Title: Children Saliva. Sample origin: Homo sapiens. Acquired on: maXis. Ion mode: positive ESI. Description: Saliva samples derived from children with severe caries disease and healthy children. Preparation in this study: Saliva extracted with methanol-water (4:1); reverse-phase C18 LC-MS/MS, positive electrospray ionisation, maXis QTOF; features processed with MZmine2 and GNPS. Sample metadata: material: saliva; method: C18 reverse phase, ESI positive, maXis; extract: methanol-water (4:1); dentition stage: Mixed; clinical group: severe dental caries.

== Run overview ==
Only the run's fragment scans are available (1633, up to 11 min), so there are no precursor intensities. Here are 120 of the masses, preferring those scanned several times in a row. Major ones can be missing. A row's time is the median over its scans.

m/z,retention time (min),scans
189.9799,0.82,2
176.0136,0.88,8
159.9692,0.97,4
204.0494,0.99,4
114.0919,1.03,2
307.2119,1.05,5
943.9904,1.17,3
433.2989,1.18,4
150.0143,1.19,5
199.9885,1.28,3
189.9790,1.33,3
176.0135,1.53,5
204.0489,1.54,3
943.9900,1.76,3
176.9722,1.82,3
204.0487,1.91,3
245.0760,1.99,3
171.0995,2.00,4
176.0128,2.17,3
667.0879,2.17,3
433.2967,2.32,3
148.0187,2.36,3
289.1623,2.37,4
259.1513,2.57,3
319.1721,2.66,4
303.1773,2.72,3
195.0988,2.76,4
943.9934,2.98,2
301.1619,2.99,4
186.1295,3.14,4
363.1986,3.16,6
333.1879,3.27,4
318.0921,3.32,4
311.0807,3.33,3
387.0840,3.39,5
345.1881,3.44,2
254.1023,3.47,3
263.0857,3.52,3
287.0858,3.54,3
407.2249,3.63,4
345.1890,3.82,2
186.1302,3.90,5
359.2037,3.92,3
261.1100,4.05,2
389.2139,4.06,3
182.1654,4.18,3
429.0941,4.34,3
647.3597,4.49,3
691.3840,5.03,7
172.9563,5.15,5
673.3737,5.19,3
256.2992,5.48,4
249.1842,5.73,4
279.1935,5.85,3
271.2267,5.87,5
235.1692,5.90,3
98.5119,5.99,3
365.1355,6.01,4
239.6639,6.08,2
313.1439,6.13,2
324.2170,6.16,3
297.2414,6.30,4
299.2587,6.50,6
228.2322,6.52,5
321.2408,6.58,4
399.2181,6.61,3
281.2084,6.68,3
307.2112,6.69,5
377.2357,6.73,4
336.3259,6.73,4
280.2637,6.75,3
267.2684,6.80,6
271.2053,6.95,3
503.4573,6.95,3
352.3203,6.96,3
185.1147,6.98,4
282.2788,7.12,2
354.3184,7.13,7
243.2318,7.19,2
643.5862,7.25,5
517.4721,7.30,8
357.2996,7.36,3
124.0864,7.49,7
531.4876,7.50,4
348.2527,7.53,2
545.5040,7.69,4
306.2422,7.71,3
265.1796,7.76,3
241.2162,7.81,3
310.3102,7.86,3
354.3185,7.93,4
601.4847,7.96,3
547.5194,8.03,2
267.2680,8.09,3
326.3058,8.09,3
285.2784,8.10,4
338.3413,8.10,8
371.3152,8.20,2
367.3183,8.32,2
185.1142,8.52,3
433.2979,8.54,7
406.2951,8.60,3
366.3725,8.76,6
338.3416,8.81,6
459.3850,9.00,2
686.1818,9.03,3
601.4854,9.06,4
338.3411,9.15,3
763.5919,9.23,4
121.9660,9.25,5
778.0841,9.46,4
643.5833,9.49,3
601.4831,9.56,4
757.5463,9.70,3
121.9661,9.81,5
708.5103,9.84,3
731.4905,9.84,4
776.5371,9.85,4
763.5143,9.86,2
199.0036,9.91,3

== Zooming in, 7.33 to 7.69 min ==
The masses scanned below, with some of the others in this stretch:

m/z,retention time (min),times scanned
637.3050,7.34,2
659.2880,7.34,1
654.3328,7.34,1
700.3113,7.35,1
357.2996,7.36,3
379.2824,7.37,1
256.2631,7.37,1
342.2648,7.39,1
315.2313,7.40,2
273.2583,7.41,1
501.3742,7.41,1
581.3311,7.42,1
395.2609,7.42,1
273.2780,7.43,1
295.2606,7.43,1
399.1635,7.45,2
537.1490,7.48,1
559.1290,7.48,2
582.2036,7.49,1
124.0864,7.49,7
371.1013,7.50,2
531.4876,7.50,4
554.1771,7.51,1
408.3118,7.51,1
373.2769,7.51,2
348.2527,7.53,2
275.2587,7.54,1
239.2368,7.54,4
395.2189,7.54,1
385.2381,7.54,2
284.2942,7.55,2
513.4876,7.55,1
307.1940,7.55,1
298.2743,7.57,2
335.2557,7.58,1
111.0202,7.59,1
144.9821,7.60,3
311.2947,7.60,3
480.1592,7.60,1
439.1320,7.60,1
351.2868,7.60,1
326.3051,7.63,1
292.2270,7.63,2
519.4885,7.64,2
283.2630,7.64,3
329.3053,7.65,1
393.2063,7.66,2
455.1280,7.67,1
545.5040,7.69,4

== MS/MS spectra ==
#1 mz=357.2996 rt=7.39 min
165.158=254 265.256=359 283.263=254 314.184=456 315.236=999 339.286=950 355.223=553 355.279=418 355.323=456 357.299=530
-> Ion formula probably C21H41O4+. Some main peaks are unassigned, so the spectrum may be mixed.

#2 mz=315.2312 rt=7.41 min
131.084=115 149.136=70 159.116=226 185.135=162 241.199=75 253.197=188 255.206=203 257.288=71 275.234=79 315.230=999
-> Likely formula C21H30O2 ([M+H]+, ion C21H31O2+).

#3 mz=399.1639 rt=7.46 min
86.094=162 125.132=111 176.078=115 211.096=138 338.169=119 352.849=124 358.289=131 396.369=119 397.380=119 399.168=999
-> Small ions: 125.132 C9H17+.

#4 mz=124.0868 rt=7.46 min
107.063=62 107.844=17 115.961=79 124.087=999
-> Likely formula C6H9N3 ([M+H]+, ion C6H10N3+).

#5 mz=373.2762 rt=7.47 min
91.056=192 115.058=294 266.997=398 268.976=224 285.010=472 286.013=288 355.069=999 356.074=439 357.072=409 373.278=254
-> Unassigned.

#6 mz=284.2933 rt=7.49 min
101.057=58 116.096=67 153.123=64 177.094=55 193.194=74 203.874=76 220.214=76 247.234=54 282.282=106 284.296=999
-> Ion formula probably C18H38NO+. This scan alone may not settle the call.

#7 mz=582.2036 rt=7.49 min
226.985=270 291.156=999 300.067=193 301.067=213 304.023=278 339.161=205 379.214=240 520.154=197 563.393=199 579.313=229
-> Unknown.

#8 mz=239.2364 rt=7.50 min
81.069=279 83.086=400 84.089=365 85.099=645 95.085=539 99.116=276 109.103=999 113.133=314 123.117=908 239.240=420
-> Likely formula C16H32O2 ([M+H-H2O]+, ion C16H31O+). This scan alone may not settle the call. (p = 0.89).
Assigned peaks:
123.117 C9H15+
113.133 C8H17+
99.116 C7H15+
95.085 C7H11+
83.086 C6H11+
81.069 C6H9+

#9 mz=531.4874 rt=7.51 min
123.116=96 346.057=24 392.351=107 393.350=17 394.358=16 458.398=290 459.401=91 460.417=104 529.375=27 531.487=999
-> Ion formula probably C34H63N2O2+. This scan alone may not settle the call. (p = 0.67).
Assigned peaks:
531.487 precursor
460.417 C30H54NO2+ (C4H9N lost)
458.398 C30H52NO2+ (C4H11N lost)
393.350 C24H45N2O2+
392.351 C25H46NO2+
123.116 C9H15+

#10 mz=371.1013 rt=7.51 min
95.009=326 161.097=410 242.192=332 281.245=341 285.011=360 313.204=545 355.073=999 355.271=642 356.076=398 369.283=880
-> Likely siloxane background ion. This scan alone may not settle the call. (p = 0.93)

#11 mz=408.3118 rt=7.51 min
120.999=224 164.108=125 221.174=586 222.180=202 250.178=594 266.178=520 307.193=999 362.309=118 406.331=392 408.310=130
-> Ion formula probably C24H42NO4+. This scan alone may not settle the call.

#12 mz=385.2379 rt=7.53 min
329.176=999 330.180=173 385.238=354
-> Ion formula probably C24H33O4+. This scan alone may not settle the call. (p = 0.79).
Assigned peaks:
385.238 precursor
329.176 C20H25O4+ (C4H8 lost)

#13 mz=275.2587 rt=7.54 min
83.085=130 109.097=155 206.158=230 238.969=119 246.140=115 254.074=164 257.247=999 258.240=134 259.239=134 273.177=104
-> Ion formula probably C16H35O3+. Another ion of the same compound would help confirm this.

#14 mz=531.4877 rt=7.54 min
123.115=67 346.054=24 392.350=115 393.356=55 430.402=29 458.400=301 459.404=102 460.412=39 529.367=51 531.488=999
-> Ion formula probably C34H63N2O2+. This scan alone may not settle the call. (p = 0.72).
Assigned peaks:
531.488 precursor
460.412 C30H54NO2+ (C4H9N lost)
458.400 C30H52NO2+ (C4H11N lost)
430.402 C29H52NO+
392.350 C25H46NO2+

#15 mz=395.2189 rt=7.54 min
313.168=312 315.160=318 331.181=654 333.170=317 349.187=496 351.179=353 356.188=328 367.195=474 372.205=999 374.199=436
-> Likely iron adduct ion: FeC17H38N3O2Na+. (p = 0.70)

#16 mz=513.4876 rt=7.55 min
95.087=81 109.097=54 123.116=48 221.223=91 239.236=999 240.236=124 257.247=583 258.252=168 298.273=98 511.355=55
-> Appears at about the same time as scan 8, and the two masses fit one molecule, C16H32O2, as [M+H-H2O]+ there and [2M+H]+ here. So this ion is probably C32H65O4+.
Assigned peaks:
257.247 C16H33O2+
239.236 C16H31O+
123.116 C9H15+

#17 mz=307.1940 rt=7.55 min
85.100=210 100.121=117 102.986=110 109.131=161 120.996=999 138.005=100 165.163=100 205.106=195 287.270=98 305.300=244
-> Ion formula probably C15H31O4S+.

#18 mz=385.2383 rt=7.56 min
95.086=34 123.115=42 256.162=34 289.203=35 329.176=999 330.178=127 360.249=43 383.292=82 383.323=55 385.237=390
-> Ion formula probably C24H33O4+. This scan alone may not settle the call. (p = 0.79).
Assigned peaks:
385.237 precursor
329.176 C20H25O4+ (C4H8 lost)

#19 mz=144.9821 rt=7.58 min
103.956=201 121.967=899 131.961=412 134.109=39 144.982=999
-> Likely inorganic or metal-containing ion. (p = 0.80)

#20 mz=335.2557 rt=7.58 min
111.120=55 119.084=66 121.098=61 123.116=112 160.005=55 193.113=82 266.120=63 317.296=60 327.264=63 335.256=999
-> Ion formula probably C19H36NaO3+. Another ion of the same compound would help confirm this.

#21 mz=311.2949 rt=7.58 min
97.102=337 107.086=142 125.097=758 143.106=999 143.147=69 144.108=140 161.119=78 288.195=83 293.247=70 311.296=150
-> Likely formula C20H38O2 ([M+H]+, ion C20H39O2+). This scan alone may not settle the call. (p = 0.75).
Assigned peaks:
311.296 precursor
143.106 C8H15O2+
125.097 C8H13O+
107.086 C8H11+

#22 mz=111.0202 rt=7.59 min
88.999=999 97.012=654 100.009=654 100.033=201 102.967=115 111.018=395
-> Ion formula probably C2H8O3P+. This scan alone may not settle the call.

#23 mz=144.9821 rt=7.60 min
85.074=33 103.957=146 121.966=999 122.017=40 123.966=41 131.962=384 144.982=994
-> Likely inorganic or metal-containing ion. (p = 0.80)

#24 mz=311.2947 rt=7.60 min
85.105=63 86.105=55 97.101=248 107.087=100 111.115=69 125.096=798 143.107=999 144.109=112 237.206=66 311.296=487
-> Likely formula C20H38O2 ([M+H]+, ion C20H39O2+). This scan alone may not settle the call. (p = 0.75).
Assigned peaks:
311.296 precursor
143.107 C8H15O2+
125.096 C8H13O+
97.101 C7H13+

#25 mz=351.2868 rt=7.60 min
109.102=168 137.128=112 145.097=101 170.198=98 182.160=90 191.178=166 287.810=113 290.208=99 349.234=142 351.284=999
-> Small ions: 109.102 C8H13+.

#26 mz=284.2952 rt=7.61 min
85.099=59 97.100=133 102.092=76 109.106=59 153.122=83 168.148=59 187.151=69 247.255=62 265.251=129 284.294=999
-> Ion formula probably C18H38NO+.

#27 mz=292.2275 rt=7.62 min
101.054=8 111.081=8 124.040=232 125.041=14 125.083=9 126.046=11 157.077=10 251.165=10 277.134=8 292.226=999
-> Ion formula probably C18H30NO2+. (p = 0.90).
Assigned peaks:
292.226 precursor
124.040 C6H6NO2+

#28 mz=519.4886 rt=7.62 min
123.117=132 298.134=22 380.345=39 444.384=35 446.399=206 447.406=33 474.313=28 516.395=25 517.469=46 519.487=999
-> Likely formula C33H62N2O2 ([M+H]+, ion C33H63N2O2+). This scan alone may not settle the call. (p = 0.74).
Chance of each structure for C33H62N2O2 [M+H]+:
CCCCCCCCCCCCCCCCCCCCC1CC(=O)N(C2CC(C)(C)NC(C)(C)C2)C1=O (in silico) (0.13)
something else (0.87)
Assigned peaks:
519.487 precursor
447.406 C29H53NO2+•
446.399 C29H52NO2+ (C4H11N lost)
123.117 C9H15+

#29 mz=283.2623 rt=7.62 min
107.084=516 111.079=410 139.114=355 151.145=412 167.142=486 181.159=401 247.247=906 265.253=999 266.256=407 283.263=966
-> Composition C18H35O2+; not identified further. Some main peaks are unassigned, so the spectrum may be mixed.

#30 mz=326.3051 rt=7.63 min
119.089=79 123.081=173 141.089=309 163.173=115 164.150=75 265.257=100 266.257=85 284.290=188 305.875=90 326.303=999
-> Composition C20H40NO2+; not identified further.

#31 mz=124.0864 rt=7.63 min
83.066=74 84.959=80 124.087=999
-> Ion formula probably C6H10N3+. This scan alone may not settle the call.

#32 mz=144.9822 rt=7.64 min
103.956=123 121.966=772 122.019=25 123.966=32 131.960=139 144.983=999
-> Ion formula probably C2H7ClO3P+. This scan alone may not settle the call. Some main peaks are unassigned, so the spectrum may be mixed.

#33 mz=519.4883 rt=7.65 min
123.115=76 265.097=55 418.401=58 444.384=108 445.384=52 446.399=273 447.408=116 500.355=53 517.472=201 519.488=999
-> Ion formula probably C33H63N2O2+. This scan alone may not settle the call.

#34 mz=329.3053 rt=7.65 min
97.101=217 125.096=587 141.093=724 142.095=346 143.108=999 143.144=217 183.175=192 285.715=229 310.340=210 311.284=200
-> Ion formula probably C20H41O3+. Some main peaks are unassigned, so the spectrum may be mixed.

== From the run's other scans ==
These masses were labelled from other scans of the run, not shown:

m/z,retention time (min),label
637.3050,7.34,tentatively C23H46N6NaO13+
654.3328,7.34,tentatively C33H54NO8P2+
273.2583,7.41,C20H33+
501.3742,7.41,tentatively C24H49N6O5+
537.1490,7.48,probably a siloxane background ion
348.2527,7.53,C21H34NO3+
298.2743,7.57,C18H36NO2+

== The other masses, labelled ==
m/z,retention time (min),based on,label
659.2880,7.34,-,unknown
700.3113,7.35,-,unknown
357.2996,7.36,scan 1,tentatively C21H41O4+ (the spectrum may be mixed)
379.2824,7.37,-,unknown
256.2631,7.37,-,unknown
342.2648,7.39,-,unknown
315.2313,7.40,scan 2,probably C21H30O2 [M+H]+
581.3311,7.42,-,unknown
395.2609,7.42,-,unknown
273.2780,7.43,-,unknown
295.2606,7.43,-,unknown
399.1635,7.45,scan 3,unknown
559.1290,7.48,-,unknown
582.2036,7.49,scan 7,unknown
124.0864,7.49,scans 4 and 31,probably C6H9N3 [M+H]+
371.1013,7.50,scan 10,probably a siloxane background ion
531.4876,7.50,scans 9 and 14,tentatively C34H63N2O2+
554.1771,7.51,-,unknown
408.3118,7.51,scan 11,tentatively C24H42NO4+
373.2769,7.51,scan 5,unknown
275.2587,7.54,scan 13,tentatively C16H35O3+
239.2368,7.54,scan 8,probably C16H32O2 [M+H-H2O]+
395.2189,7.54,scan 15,probably an iron adduct ion
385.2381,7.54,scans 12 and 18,tentatively C24H33O4+
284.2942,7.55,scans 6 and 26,tentatively C18H38NO+
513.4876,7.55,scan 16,probably C32H65O4+
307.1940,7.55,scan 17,tentatively C15H31O4S+
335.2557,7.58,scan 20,tentatively C19H36NaO3+
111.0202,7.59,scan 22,tentatively C2H8O3P+
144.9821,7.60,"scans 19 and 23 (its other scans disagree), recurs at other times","probably an inorganic or metal-containing ion (perhaps background, or a peak's tail)"
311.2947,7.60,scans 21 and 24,probably C20H38O2 [M+H]+
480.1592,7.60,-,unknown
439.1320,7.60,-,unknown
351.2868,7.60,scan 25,unknown
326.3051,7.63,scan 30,probably C20H40NO2+
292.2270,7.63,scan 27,tentatively C18H30NO2+
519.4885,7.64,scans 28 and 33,probably C33H62N2O2 [M+H]+
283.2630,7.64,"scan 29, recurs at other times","probably C18H35O2+ (the spectrum may be mixed) (perhaps background, or a peak's tail)"
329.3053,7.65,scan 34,tentatively C20H41O3+ (the spectrum may be mixed)
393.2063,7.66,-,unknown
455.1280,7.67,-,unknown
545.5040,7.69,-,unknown